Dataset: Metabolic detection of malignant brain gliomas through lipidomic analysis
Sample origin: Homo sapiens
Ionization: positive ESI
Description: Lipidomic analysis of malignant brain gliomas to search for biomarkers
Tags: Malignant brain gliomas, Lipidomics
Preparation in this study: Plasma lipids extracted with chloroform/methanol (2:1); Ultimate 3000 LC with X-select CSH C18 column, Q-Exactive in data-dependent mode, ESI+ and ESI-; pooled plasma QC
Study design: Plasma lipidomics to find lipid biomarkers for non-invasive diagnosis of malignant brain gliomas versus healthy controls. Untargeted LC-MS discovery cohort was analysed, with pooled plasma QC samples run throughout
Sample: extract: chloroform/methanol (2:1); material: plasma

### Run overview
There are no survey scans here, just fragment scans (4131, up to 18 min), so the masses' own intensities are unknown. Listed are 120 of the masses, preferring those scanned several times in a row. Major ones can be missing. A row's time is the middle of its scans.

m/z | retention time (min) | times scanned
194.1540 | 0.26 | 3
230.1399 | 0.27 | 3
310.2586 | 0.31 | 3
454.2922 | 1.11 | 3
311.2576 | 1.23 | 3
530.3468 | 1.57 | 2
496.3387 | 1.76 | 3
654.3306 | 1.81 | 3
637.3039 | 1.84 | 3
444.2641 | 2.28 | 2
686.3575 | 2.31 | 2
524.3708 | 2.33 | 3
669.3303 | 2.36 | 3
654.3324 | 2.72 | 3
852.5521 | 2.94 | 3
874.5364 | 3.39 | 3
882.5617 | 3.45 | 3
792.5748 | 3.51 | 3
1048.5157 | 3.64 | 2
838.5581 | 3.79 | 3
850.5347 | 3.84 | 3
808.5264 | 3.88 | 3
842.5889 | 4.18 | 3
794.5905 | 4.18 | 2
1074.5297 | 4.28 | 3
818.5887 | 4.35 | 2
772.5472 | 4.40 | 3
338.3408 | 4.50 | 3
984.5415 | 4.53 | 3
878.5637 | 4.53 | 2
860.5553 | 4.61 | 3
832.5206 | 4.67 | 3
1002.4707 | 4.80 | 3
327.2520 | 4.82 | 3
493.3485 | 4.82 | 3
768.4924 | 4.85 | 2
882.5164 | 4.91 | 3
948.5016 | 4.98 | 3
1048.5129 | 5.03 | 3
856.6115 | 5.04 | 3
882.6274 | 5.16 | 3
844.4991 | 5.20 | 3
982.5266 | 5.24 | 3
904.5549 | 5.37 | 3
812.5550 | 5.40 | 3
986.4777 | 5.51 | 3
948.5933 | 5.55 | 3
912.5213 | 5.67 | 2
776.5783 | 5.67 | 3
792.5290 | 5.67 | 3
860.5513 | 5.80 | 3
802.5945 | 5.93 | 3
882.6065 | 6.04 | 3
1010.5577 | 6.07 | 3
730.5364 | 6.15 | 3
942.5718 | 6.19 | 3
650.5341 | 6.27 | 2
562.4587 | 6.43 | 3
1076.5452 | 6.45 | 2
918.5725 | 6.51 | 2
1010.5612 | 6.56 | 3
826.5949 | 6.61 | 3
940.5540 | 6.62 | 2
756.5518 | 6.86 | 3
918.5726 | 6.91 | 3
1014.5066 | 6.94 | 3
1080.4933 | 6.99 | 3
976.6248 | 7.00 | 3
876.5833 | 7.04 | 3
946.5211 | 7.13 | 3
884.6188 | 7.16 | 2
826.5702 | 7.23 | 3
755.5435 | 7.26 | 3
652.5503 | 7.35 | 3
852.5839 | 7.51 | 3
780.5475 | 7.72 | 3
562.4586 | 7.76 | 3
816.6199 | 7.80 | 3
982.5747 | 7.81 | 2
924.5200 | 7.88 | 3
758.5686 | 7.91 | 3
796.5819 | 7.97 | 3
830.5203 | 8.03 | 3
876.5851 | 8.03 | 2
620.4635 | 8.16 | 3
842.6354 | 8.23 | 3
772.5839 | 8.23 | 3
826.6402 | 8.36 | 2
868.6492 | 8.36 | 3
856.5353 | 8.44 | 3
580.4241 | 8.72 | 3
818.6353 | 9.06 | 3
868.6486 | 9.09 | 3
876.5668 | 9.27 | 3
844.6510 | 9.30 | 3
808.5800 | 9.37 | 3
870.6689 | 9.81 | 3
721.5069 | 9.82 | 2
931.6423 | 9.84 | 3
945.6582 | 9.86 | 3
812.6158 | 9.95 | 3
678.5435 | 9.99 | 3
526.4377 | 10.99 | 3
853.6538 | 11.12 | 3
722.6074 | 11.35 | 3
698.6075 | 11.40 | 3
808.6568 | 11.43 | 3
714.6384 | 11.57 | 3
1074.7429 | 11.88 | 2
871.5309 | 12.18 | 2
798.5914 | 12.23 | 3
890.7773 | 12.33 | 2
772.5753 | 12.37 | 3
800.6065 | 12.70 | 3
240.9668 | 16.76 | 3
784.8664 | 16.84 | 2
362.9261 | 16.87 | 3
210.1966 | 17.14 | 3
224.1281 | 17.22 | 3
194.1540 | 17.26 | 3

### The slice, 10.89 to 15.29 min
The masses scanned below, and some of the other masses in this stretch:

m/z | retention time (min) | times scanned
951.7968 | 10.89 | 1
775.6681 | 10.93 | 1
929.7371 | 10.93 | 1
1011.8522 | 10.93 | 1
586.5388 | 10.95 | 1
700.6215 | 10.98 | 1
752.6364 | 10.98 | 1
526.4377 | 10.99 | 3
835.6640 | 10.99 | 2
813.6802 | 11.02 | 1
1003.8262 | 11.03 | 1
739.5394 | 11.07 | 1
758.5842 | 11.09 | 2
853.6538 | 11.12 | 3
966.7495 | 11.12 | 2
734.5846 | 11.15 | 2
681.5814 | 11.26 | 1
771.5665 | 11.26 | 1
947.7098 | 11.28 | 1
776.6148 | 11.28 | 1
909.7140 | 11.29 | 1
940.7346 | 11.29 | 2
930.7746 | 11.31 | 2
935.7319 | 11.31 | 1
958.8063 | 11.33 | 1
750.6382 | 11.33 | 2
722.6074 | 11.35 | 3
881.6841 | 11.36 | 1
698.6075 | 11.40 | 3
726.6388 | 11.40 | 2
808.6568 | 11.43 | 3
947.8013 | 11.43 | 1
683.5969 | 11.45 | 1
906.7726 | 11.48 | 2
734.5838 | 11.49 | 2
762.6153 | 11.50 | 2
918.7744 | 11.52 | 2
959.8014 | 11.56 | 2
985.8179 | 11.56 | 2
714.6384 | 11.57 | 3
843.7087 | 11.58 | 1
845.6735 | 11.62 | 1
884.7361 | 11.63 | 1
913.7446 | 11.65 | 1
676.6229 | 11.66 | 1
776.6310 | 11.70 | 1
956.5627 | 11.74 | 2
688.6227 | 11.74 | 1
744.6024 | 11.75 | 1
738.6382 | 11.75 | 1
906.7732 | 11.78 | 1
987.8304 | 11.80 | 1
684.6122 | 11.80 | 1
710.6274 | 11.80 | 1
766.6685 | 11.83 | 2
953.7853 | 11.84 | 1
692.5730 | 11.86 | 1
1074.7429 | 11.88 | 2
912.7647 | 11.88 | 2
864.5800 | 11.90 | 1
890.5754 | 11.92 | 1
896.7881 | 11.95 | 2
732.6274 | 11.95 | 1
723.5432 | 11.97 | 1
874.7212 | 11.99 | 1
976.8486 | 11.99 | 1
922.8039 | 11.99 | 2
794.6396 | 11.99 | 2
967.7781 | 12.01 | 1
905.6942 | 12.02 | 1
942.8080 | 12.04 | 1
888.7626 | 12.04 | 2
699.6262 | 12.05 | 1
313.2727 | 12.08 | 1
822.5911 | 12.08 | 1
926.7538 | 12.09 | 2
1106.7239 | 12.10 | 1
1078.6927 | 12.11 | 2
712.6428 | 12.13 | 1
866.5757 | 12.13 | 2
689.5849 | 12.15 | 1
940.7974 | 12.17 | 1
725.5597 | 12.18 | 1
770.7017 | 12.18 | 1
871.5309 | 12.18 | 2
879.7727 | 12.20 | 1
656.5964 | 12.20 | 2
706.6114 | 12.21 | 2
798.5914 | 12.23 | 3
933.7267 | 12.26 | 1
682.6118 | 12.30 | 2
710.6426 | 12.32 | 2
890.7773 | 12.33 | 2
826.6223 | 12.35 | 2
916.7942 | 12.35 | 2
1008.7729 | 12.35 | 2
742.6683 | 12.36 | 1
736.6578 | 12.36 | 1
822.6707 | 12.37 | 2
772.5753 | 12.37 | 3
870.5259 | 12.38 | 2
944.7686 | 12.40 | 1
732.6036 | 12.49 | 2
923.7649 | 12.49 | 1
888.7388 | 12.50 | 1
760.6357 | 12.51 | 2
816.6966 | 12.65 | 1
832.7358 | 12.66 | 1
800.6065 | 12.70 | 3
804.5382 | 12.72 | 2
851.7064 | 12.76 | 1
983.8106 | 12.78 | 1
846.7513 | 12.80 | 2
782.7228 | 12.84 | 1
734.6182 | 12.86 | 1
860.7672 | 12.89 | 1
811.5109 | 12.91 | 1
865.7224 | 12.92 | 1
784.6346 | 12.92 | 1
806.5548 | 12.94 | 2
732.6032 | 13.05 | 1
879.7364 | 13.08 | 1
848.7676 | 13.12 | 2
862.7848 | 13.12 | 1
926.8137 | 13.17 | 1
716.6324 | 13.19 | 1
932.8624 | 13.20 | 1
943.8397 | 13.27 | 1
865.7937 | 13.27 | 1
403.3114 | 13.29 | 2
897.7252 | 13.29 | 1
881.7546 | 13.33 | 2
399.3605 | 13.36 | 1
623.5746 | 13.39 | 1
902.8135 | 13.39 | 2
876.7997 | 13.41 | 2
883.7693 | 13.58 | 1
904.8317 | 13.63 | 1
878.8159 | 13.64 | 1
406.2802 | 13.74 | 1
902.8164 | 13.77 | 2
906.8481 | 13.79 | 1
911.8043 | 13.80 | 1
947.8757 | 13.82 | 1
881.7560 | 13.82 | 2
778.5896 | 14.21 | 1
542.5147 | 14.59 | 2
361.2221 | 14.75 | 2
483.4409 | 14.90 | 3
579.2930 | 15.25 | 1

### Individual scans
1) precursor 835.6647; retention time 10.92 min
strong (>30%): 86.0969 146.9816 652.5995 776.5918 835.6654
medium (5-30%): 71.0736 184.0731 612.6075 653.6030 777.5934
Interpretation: [M+Na]+ of SM 42:2;O2, C47H93N2O6P.
Annotated peaks:
86.0969 C5H12N+
776.5918 C44H84NNaO6P+ (loss of C3H9N)
835.6654 precursor

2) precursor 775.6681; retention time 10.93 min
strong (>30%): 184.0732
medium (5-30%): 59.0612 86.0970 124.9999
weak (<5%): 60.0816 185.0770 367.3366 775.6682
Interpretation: Lipid: SM 39:0;O2 (C44H91N2O6P, [M+H]+). Only the total of carbons and double bonds is known.
Annotated peaks:
59.0612 C2H7N2+
86.0970 C5H12N+
124.9999 C2H6O4P+
775.6682 precursor

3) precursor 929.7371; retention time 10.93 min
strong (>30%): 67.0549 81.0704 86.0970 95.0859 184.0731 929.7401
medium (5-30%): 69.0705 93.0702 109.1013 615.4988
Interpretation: Small ions: 109.1013 C8H13+, 95.0859 C7H11+, 93.0702 C7H9+, 86.0970 C5H12N+, 81.0704 C6H9+, 69.0705 C5H9+, 67.0549 C5H7+.

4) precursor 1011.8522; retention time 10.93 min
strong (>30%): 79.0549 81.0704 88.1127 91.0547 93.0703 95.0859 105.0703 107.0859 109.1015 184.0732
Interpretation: Small ions: 109.1015 C8H13+, 107.0859 C8H11+, 105.0703 C8H9+, 95.0859 C7H11+, 93.0703 C7H9+, 91.0547 C7H7+, 88.1127 C5H14N+, 81.0704 C6H9+, 79.0549 C6H7+.

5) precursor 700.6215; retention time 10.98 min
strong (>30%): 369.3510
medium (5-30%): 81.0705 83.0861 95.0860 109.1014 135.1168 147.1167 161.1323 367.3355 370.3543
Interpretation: Ion C45H82NO4+, likely [M+NH4]+ of C45H78O4; structure open.
Annotated peaks:
81.0705 C6H9+
83.0861 C6H11+
95.0860 C7H11+
109.1014 C8H13+
135.1168 C10H15+
147.1167 C11H15+
161.1323 C12H17+
367.3355 C27H43+
369.3510 C27H45+

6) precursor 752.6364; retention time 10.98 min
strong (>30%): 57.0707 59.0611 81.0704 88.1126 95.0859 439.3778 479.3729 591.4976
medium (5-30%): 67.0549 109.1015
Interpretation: Small ions: 109.1015 C8H13+, 95.0859 C7H11+, 88.1126 C5H14N+, 81.0704 C6H9+, 67.0549 C5H7+, 59.0611 C2H7N2+, 57.0707 C4H9+.

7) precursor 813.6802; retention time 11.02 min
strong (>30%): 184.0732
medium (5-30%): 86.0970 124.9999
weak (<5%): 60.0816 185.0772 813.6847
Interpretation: Comes out with scan 1, and together they fit one molecule, C47H93N2O6P, as [M+Na]+ there and [M+H]+ here. SM 42:2;O2, C47H93N2O6P, [M+H]+; sphingomyelin by its class-specific fragments. Sum composition; the individual chains are not resolved.
Annotated peaks:
86.0970 C5H12N+
124.9999 C2H6O4P+
813.6847 precursor

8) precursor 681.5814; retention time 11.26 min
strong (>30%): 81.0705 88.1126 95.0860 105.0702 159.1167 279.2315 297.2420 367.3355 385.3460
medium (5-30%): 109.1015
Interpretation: Best ion formula, uncertain: C45H77O4+.
Annotated peaks:
81.0705 C6H9+
95.0860 C7H11+
105.0702 C8H9+
109.1015 C8H13+
159.1167 C12H15+
279.2315 C18H31O2+
297.2420 C18H33O3+
367.3355 C27H43+
385.3460 C27H45O+

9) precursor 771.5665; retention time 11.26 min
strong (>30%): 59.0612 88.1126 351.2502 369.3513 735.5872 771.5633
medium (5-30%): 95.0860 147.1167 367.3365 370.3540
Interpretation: Small ions: 147.1167 C11H15+, 95.0860 C7H11+, 88.1126 C5H14N+, 59.0612 C2H7N2+.

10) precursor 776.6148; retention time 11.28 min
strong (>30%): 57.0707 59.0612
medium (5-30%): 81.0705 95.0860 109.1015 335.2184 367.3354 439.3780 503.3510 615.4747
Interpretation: Small ions: 109.1015 C8H13+, 95.0860 C7H11+, 81.0705 C6H9+, 59.0612 C2H7N2+, 57.0707 C4H9+.

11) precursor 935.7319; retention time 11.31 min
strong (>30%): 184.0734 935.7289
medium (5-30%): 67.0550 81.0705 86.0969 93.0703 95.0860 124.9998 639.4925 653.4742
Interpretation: Small ions: 95.0860 C7H11+, 93.0703 C7H9+, 86.0969 C5H12N+, 81.0705 C6H9+, 67.0550 C5H7+.

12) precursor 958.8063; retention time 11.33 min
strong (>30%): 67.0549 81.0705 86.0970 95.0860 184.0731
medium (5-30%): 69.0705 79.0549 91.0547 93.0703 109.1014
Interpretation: Small ions: 109.1014 C8H13+, 95.0860 C7H11+, 93.0703 C7H9+, 91.0547 C7H7+, 86.0970 C5H12N+, 81.0705 C6H9+, 79.0549 C6H7+, 69.0705 C5H9+, 67.0549 C5H7+.

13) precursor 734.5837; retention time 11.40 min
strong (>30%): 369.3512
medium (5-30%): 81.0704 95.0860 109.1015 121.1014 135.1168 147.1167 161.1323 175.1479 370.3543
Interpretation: Ion formula C42H81NNaO7+; adduct and structure open. This ion alone may not settle the call.
Annotated peaks:
81.0704 C6H9+
95.0860 C7H11+
109.1015 C8H13+
121.1014 C9H13+
135.1168 C10H15+
147.1167 C11H15+
161.1323 C12H17+
175.1479 C13H19+

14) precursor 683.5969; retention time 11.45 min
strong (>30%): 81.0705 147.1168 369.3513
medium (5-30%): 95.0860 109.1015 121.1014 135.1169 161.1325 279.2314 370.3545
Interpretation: Best ion formula, uncertain: C45H79O4+.
Annotated peaks:
81.0705 C6H9+
95.0860 C7H11+
109.1015 C8H13+
121.1014 C9H13+
135.1169 C10H15+
147.1168 C11H15+
161.1325 C12H17+
279.2314 C18H31O2+
369.3513 C27H45+

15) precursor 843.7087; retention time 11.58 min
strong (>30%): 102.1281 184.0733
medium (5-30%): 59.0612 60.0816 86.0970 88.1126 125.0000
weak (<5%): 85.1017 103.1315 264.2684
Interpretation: Small ions: 102.1281 C6H16N+, 88.1126 C5H14N+, 86.0970 C5H12N+, 60.0816 C3H10N+, 59.0612 C2H7N2+.

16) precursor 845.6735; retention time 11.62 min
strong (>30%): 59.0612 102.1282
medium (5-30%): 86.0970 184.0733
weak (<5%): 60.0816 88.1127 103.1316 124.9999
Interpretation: Small ions: 102.1282 C6H16N+, 86.0970 C5H12N+, 59.0612 C2H7N2+.

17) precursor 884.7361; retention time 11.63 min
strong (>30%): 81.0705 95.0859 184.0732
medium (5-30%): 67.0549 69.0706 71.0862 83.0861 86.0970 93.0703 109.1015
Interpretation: Small ions: 109.1015 C8H13+, 95.0859 C7H11+, 93.0703 C7H9+, 86.0970 C5H12N+, 83.0861 C6H11+, 81.0705 C6H9+, 71.0862 C5H11+, 69.0706 C5H9+, 67.0549 C5H7+.

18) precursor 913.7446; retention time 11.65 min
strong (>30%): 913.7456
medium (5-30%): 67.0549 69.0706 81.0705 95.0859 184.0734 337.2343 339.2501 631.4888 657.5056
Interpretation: Small ions: 95.0859 C7H11+, 81.0705 C6H9+, 69.0706 C5H9+, 67.0549 C5H7+.

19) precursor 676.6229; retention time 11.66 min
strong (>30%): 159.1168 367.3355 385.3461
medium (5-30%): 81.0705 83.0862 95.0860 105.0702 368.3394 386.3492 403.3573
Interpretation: Ion C43H82NO4+, likely [M+NH4]+ of C43H78O4; structure open.
Annotated peaks:
81.0705 C6H9+
83.0862 C6H11+
95.0860 C7H11+
105.0702 C8H9+
159.1168 C12H15+
367.3355 C27H43+
403.3573 C27H47O2+

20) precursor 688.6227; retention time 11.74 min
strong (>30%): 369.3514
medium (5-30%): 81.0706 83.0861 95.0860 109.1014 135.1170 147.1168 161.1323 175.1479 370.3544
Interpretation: Ion C44H82NO4+, likely [M+NH4]+ of C44H78O4; structure open.
Annotated peaks:
81.0706 C6H9+
83.0861 C6H11+
95.0860 C7H11+
109.1014 C8H13+
135.1170 C10H15+
147.1168 C11H15+
161.1323 C12H17+
175.1479 C13H19+
369.3514 C27H45+
Chance of each structure for C44H78O4 [M+NH4]+:
CCCCCCCCCCCCCC(=O)OC(CO)COC1CCC2(C)C(=CCC3C2CCC2(C)C(C(C)CCCC(C)C)CCC32)C1, p=0.21
CCCCCCCCCCCCCC(=O)OCC(O)COC1CCC2(C)C(=CCC3C2CCC2(C)C(C(C)CCCC(C)C)CCC32)C1 (in silico), p=0.03
none of these, p=0.76

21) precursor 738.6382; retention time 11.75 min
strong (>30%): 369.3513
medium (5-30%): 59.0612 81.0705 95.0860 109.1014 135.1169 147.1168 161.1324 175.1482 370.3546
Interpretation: [M+NH4]+ of C48H80O4; a weak lead is CCCCCC1CCC(C2CCC(OC(=O)CCC(=O)OC3CCC4(C)C(=CCC5C4CCC4(C)C(C(C)CCCC(C)C)CCC54)C3)CC2)CC1 or something close to it. Class: Steroids and steroid derivatives.
Annotated peaks:
81.0705 C6H9+
95.0860 C7H11+
109.1014 C8H13+
135.1169 C10H15+
147.1168 C11H15+
161.1324 C12H17+
175.1482 C13H19+
369.3513 C27H45+
Chance of each structure for C48H80O4 [M+NH4]+:
CCCCCC1CCC(C2CCC(OC(=O)CCC(=O)OC3CCC4(C)C(=CCC5C4CCC4(C)C(C(C)CCCC(C)C)CCC54)C3)CC2)CC1, p=0.22
CCCCCc1cc(CO)c(CCCCCCCCCCC(=O)OC2CCC3(C)C(=CCC4C3CCC3(C)C(C(C)CCCC(C)C)CCC43)C2)o1 (in silico), p=0.03
none of these, p=0.75

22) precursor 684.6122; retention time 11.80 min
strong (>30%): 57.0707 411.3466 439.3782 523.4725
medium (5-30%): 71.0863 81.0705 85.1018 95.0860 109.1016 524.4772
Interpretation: Lipid: TG 38:0 (C41H78O6, [M+NH4]+).
Annotated peaks:
57.0707 C4H9+
71.0863 C5H11+
81.0705 C6H9+
85.1018 C6H13+
95.0860 C7H11+
109.1016 C8H13+
411.3466 C25H47O4+
439.3782 C27H51O4+
523.4725 C33H63O4+

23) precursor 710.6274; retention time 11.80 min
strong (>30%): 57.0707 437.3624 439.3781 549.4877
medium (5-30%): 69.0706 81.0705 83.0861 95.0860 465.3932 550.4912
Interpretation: Level 3: TG 40:1 | C43H80O6 | [M+NH4]+. Only the total of carbons and double bonds is known.
Annotated peaks:
57.0707 C4H9+
69.0706 C5H9+
81.0705 C6H9+
83.0861 C6H11+
95.0860 C7H11+
437.3624 C27H49O4+
439.3781 C27H51O4+
465.3932 C29H53O4+
549.4877 C35H65O4+

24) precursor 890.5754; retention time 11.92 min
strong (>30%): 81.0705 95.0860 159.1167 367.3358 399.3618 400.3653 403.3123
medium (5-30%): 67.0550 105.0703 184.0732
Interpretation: Best ion formula, uncertain: C46H85NO13P+. The call may need more than this one scan.
Annotated peaks:
67.0550 C5H7+
81.0705 C6H9+
95.0860 C7H11+
105.0703 C8H9+
159.1167 C12H15+
367.3358 C27H43+
399.3618 C28H47O+

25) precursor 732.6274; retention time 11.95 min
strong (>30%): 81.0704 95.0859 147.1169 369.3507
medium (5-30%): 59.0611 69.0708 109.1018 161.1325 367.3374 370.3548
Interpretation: A weak lead: CE 22:5;O, C49H78O3, [M+NH4]+.
Annotated peaks:
69.0708 C5H9+
81.0704 C6H9+
95.0859 C7H11+
109.1018 C8H13+
147.1169 C11H15+
161.1325 C12H17+
367.3374 C27H43+
369.3507 C27H45+

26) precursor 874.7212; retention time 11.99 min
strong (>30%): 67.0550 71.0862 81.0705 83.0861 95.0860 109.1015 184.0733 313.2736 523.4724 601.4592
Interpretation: [M+H]+ of PC 42:0, C50H100NO8P (rule-based lipid annotation).
Annotated peaks:
67.0550 C5H7+
71.0862 C5H11+
81.0705 C6H9+
83.0861 C6H11+
95.0860 C7H11+
109.1015 C8H13+
313.2736 C19H37O3+
523.4724 C33H63O4+
601.4592 C34H66O6P+

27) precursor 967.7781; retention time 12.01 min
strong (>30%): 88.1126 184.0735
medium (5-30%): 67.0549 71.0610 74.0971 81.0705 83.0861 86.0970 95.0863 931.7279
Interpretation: Small ions: 95.0863 C7H11+, 88.1126 C5H14N+, 86.0970 C5H12N+, 83.0861 C6H11+, 81.0705 C6H9+, 74.0971 C4H12N+, 71.0610 C3H7N2+, 67.0549 C5H7+.

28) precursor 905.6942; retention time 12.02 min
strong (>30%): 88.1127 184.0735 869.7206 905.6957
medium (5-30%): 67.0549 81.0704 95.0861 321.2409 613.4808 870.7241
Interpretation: Mass differences fit HCl to 869.7206. Small ions: 95.0861 C7H11+, 88.1127 C5H14N+, 81.0704 C6H9+, 67.0549 C5H7+.

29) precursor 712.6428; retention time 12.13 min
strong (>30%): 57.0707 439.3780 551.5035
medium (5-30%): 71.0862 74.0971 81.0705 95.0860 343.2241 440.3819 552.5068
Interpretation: Ion formula C43H86NO6+; adduct and structure open. Class: Glycerolipids.
Annotated peaks:
57.0707 C4H9+
71.0862 C5H11+
81.0705 C6H9+
95.0860 C7H11+
439.3780 C27H51O4+
551.5035 C35H67O4+

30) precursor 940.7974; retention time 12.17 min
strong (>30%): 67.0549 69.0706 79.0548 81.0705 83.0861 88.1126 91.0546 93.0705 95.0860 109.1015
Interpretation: Best ion formula, uncertain: C57H107NNaO7+. This ion alone may not settle the call.
Annotated peaks:
67.0549 C5H7+
69.0706 C5H9+
79.0548 C6H7+
81.0705 C6H9+
83.0861 C6H11+
88.1126 C5H14N+
91.0546 C7H7+
93.0705 C7H9+
95.0860 C7H11+
109.1015 C8H13+

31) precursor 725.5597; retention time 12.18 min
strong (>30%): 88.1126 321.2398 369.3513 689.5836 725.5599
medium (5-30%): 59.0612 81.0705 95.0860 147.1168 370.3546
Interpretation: Mass differences fit HCl to 689.5836. Small ions: 147.1168 C11H15+, 95.0860 C7H11+, 88.1126 C5H14N+, 81.0705 C6H9+, 59.0612 C2H7N2+.

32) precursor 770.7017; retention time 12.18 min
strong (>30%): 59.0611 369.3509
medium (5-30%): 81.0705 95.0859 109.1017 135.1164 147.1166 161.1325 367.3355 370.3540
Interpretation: Small ions: 161.1325 C12H17+, 147.1166 C11H15+, 109.1017 C8H13+, 95.0859 C7H11+, 81.0705 C6H9+, 59.0611 C2H7N2+.

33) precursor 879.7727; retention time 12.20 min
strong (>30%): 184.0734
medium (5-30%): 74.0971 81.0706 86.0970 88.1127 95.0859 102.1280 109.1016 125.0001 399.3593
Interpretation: Small ions: 109.1016 C8H13+, 102.1280 C6H16N+, 95.0859 C7H11+, 88.1127 C5H14N+, 86.0970 C5H12N+, 81.0706 C6H9+, 74.0971 C4H12N+.

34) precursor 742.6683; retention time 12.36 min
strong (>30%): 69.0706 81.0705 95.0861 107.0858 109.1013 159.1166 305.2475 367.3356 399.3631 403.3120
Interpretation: Candidate ion formulas, none certain: C48H88NO4+ 0.66. Under C48H88NO4+: peaks explained: 399.3631 C28H47O+, 367.3356 C27H43+, 305.2475 C20H33O2+, 159.1166 C12H15+, 109.1013 C8H13+, 107.0858 C8H11+, 95.0861 C7H11+, 81.0705 C6H9+, 69.0706 C5H9+.

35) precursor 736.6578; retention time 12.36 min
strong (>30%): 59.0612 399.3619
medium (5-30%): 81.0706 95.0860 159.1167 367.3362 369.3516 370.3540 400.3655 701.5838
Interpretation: Small ions: 159.1167 C12H15+, 95.0860 C7H11+, 81.0706 C6H9+, 59.0612 C2H7N2+.

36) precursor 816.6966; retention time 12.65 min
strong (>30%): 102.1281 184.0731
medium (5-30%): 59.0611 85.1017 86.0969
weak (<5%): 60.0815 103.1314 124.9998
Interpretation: Small ions: 102.1281 C6H16N+, 86.0969 C5H12N+, 85.1017 C6H13+, 59.0611 C2H7N2+.

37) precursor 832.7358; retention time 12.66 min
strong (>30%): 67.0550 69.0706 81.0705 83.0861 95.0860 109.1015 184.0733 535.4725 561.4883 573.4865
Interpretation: Precursor ion composition C52H98NO6+; no structure assigned.
Annotated peaks:
67.0550 C5H7+
69.0706 C5H9+
81.0705 C6H9+
83.0861 C6H11+
95.0860 C7H11+
109.1015 C8H13+
535.4725 C34H63O4+
561.4883 C36H65O4+
573.4865 C37H65O4+

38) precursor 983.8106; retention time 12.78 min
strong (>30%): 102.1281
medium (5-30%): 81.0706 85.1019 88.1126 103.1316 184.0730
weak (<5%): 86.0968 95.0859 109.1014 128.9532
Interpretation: Small ions: 102.1281 C6H16N+, 88.1126 C5H14N+, 85.1019 C6H13+, 81.0706 C6H9+.

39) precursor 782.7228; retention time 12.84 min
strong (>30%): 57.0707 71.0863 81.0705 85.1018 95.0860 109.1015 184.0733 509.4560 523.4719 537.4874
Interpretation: Level 4: C48H96NO6+.
Annotated peaks:
57.0707 C4H9+
71.0863 C5H11+
81.0705 C6H9+
85.1018 C6H13+
95.0860 C7H11+
109.1015 C8H13+
509.4560 C32H61O4+
523.4719 C33H63O4+
537.4874 C34H65O4+

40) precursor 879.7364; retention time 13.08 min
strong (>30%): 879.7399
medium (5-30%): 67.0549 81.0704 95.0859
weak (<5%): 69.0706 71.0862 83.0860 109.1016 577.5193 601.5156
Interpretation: Ion C55H100NaO6+, likely [M+Na]+ of C55H100O6; structure open. Class: Glycerolipids.
Annotated peaks:
67.0549 C5H7+
69.0706 C5H9+
71.0862 C5H11+
81.0704 C6H9+
83.0860 C6H11+
95.0859 C7H11+
109.1016 C8H13+
601.5156 C37H70NaO4+
879.7399 precursor

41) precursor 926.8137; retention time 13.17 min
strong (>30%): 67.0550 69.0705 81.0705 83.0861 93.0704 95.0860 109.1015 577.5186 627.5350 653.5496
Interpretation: Ion formula C59H108NO6+; adduct and structure open. Class: Glycerolipids.
Annotated peaks:
67.0550 C5H7+
69.0705 C5H9+
81.0705 C6H9+
83.0861 C6H11+
93.0704 C7H9+
95.0860 C7H11+
109.1015 C8H13+
577.5186 C37H69O4+
627.5350 C41H71O4+
653.5496 C43H73O4+

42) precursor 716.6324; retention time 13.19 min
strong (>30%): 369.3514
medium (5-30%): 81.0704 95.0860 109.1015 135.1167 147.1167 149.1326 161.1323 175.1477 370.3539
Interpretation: Ion formula C47H83NNaO2+; adduct and structure open. This ion alone may not settle the call.
Annotated peaks:
81.0704 C6H9+
95.0860 C7H11+
109.1015 C8H13+
135.1167 C10H15+
147.1167 C11H15+
149.1326 C11H17+
161.1323 C12H17+
175.1477 C13H19+

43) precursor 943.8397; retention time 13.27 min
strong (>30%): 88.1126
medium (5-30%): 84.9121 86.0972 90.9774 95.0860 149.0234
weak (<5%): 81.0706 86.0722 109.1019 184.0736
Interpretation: Ion formula C59H111N2O6+; adduct and structure open. This ion alone may not settle the call.
Annotated peaks:
81.0706 C6H9+
86.0972 C5H12N+
88.1126 C5H14N+
95.0860 C7H11+
109.1019 C8H13+
149.0234 C8H5O3+

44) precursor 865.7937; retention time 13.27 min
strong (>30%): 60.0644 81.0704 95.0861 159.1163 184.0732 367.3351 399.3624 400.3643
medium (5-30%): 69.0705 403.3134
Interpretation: Small ions: 95.0861 C7H11+, 81.0704 C6H9+, 69.0705 C5H9+.

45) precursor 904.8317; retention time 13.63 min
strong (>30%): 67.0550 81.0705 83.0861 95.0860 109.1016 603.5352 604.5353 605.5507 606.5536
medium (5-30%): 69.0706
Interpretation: Ion formula C57H110NO6+; adduct and structure open. Class: Glycerolipids.
Annotated peaks:
67.0550 C5H7+
69.0706 C5H9+
81.0705 C6H9+
83.0861 C6H11+
95.0860 C7H11+
109.1016 C8H13+
603.5352 C39H71O4+
604.5353 C38H70NO4+
605.5507 C39H73O4+

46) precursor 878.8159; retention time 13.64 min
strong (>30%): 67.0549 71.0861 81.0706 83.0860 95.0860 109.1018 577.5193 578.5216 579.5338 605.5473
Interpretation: Formula only (level 4): ion C55H108NO6+; adduct uncertain.
Annotated peaks:
67.0549 C5H7+
71.0861 C5H11+
81.0706 C6H9+
83.0860 C6H11+
95.0860 C7H11+
109.1018 C8H13+
577.5193 C37H69O4+
579.5338 C37H71O4+

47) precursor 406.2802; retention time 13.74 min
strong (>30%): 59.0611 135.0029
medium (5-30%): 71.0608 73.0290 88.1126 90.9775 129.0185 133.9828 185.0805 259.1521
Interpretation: Best ion formula, uncertain: C20H40NO7+. The call may need more than this one scan. Much of the strong signal is not assigned to this ion.

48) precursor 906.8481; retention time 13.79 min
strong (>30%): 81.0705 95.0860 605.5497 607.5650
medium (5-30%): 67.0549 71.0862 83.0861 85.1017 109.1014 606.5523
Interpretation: [M+NH4]+ of TG 54:1, C57H108O6 (rule-based lipid annotation).
Annotated peaks:
67.0549 C5H7+
71.0862 C5H11+
81.0705 C6H9+
83.0861 C6H11+
85.1017 C6H13+
95.0860 C7H11+
109.1014 C8H13+
605.5497 C39H73O4+
607.5650 C39H75O4+

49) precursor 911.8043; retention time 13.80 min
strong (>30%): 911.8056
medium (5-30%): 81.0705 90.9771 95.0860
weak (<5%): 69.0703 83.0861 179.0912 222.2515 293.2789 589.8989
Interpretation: Comes out with scan 48, and together they fit one molecule, C57H108O6, as [M+NH4]+ there and [M+Na]+ here. That would make the ion C57H108NaO6+.
Annotated peaks:
69.0703 C5H9+
81.0705 C6H9+
83.0861 C6H11+
95.0860 C7H11+
179.0912 C7H15O5+
911.8056 precursor

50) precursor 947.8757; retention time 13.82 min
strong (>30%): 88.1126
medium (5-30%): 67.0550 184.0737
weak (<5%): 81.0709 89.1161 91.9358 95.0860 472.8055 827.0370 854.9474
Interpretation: Best ion formula, uncertain: C60H116NO6+. The selected precursor is its M+1 isotope peak.

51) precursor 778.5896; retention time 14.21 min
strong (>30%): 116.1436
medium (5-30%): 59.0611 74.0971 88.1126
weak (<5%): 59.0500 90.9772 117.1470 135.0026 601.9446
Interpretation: Small ions: 116.1436 C7H18N+, 88.1126 C5H14N+, 74.0971 C4H12N+, 59.0611 C2H7N2+.

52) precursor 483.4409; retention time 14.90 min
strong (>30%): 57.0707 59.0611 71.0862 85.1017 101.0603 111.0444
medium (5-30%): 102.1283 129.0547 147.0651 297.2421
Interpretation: Ion C30H59O4+, likely [M+H]+ of C30H58O4; structure open. Class: Fatty Acyls. A better scan would help confirm this.
Annotated peaks:
57.0707 C4H9+
71.0862 C5H11+
85.1017 C6H13+
101.0603 C5H9O2+
111.0444 C6H7O2+
129.0547 C6H9O3+
147.0651 C6H11O4+
297.2421 C18H33O3+
Chance of each structure for C30H58O4 [M+H]+:
bis(10-methylundecyl) hexanedioate, CC(C)CCCCCCCCCOC(=O)CCCCC(=O)OCCCCCCCCCC(C)C, p=0.21
didodecyl hexanedioate, CCCCCCCCCCCCOC(=O)CCCCC(=O)OCCCCCCCCCCCC, p=0.08
bis(2-ethyldecyl) hexanedioate, CCCCCCCCC(CC)COC(=O)CCCCC(=O)OCC(CC)CCCCCCCC, p=0.04
bis(2-butyloctyl) hexanedioate, CCCCCCC(CCCC)COC(=O)CCCCC(=O)OCC(CCCC)CCCCCC, p=0.04
none of these, p=0.63

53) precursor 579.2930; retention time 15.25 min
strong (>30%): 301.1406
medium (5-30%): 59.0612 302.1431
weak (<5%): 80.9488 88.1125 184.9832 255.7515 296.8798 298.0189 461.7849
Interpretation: Best ion formula, uncertain: C32H44NaO8+. A better scan would help confirm this.
Annotated peaks:
301.1406 C16H22NaO4+

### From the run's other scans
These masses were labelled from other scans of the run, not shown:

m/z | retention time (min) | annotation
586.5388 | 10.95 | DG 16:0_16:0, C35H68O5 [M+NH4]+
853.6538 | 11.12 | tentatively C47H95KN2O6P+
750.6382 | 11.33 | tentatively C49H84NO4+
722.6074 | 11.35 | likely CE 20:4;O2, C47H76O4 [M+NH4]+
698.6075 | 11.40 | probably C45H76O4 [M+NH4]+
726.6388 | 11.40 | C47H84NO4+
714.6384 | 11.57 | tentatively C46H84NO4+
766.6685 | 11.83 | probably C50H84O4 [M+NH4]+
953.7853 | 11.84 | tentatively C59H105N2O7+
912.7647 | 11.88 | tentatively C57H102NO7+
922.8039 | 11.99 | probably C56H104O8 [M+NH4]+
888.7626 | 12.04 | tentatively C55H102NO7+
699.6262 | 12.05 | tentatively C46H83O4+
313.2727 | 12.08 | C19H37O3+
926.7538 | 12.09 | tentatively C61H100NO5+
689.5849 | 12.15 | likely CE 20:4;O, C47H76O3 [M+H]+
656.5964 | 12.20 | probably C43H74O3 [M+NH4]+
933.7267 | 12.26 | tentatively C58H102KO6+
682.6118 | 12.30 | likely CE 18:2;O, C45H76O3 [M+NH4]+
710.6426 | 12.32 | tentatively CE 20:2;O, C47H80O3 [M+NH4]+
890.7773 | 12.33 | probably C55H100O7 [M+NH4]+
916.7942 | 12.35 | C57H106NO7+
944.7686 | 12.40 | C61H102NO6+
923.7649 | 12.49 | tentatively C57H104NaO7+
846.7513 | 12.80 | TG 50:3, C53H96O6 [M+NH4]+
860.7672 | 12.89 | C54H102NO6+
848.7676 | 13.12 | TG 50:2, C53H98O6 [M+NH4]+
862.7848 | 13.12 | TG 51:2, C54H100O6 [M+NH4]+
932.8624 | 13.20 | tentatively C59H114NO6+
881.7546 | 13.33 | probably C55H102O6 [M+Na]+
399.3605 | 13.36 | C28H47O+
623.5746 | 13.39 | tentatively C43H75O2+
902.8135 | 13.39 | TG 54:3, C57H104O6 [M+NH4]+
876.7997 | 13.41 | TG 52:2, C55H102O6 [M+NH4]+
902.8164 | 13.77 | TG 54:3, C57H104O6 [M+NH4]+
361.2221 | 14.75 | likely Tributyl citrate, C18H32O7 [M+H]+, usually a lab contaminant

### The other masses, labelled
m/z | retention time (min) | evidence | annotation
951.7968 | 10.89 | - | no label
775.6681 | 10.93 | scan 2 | SM 39:0;O2, C44H91N2O6P [M+H]+
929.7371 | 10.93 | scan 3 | no label
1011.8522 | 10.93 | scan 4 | no label
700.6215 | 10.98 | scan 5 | probably C45H78O4 [M+NH4]+
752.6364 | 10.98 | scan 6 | no label
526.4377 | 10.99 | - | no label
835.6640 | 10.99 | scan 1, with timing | probably [M+Na]+ of the molecule that gives 813.6802 (SM 42:2;O2)
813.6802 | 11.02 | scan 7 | SM 42:2;O2, C47H93N2O6P [M+H]+
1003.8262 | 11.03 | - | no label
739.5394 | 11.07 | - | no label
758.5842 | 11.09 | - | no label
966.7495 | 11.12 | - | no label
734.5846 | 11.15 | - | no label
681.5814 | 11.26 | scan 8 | tentatively C45H77O4+
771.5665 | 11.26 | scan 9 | no label
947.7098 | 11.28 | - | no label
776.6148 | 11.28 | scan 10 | no label
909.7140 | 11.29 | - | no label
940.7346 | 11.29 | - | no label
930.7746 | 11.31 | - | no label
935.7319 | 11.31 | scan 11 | no label
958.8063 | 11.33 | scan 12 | no label
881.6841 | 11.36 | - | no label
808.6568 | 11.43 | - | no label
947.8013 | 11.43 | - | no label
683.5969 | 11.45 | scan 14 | tentatively C45H79O4+
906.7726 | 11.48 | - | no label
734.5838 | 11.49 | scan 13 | probably C42H81NNaO7+
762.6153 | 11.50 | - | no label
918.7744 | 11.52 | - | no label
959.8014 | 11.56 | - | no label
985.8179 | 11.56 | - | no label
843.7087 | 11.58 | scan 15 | no label
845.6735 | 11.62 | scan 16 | no label
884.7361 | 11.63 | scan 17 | no label
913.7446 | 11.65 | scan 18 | no label
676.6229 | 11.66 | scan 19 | probably C43H78O4 [M+NH4]+
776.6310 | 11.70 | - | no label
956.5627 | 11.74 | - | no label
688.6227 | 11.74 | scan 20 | probably C44H78O4 [M+NH4]+
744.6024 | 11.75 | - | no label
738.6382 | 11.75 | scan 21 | tentatively CCCCCC1CCC(C2CCC(OC(=O)CCC(=O)OC3CCC4(C)C(=CCC5C4CCC4(C)C(C(C)CCCC(C)C)CCC54)C3)CC2)CC1 or an isomer, C48H80O4 [M+NH4]+
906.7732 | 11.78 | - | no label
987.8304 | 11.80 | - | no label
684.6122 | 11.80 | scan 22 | TG 38:0, C41H78O6 [M+NH4]+
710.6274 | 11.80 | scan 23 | TG 40:1, C43H80O6 [M+NH4]+
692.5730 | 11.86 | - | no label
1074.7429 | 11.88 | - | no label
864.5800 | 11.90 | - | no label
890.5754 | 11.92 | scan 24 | tentatively C46H85NO13P+
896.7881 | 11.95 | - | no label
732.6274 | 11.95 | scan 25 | tentatively CE 22:5;O, C49H78O3 [M+NH4]+
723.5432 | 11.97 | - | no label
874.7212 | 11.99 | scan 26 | PC 42:0, C50H100NO8P [M+H]+
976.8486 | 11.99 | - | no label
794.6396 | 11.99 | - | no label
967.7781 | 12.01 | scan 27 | no label
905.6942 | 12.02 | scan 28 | no label
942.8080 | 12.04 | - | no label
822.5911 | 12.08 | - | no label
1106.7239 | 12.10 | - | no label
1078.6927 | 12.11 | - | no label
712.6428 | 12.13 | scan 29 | C43H86NO6+
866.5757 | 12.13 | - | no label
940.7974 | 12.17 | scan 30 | tentatively C57H107NNaO7+
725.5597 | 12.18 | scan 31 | no label
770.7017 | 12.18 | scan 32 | no label
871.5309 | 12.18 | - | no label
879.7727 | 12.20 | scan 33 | no label
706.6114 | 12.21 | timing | probably [M+NH4]+ of the molecule that gives 689.5849 (likely CE 20:4;O)
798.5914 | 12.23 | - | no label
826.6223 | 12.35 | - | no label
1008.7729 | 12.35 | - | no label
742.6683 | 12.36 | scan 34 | no label
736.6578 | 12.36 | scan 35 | no label
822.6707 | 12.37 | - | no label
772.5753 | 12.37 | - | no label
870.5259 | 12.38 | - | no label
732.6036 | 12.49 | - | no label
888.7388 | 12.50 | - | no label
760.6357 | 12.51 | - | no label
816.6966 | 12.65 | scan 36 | no label
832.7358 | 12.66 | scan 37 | C52H98NO6+
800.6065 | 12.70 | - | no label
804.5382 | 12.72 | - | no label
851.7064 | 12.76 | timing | probably [M+Na]+ of the molecule that gives 846.7513 (TG 50:3)
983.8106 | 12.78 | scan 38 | no label
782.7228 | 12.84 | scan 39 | C48H96NO6+
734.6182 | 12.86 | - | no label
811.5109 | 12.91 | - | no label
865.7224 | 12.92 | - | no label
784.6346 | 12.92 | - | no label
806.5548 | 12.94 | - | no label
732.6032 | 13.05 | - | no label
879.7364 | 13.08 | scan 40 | probably C55H100O6 [M+Na]+
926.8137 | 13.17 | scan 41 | C59H108NO6+
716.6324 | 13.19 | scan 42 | probably C47H83NNaO2+
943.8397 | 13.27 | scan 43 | probably C59H111N2O6+
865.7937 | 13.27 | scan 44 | no label
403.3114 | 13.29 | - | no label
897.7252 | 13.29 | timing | probably [M+K]+ of the molecule that gives 881.7546 (C55H102O6)
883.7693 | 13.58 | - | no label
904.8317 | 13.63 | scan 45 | C57H110NO6+
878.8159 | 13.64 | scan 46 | C55H108NO6+
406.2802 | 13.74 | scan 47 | tentatively C20H40NO7+ (the spectrum may be mixed)
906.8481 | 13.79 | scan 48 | TG 54:1, C57H108O6 [M+NH4]+
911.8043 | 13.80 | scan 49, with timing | probably [M+Na]+ of the molecule that gives 906.8481 (TG 54:1)
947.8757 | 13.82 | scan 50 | perhaps an isotope peak of C60H116NO6+
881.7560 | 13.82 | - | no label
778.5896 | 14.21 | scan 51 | no label
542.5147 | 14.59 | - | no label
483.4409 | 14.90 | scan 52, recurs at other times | probably C30H58O4 [M+H]+ (perhaps background, or a peak's tail)
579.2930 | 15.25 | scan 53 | tentatively C32H44NaO8+

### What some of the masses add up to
- At 11.02 min, 2 masses probably come from one molecule, SM 42:2;O2 (C47H93N2O6P): 813.6802 [M+H]+ and 835.6640 [M+Na]+.
- At 12.15 min, 2 masses probably come from one molecule, likely CE 20:4;O (C47H76O3): 689.5849 [M+H]+ and 706.6114 [M+NH4]+.
- At 12.80 min, 2 masses probably come from one molecule, TG 50:3 (C53H96O6): 846.7513 [M+NH4]+ and 851.7064 [M+Na]+.
- At 13.33 min, 2 masses probably come from one molecule, C55H102O6: 881.7546 [M+Na]+ and 897.7252 [M+K]+.
- At 13.79 min, 2 masses probably come from one molecule, TG 54:1 (C57H108O6): 906.8481 [M+NH4]+ and 911.8043 [M+Na]+.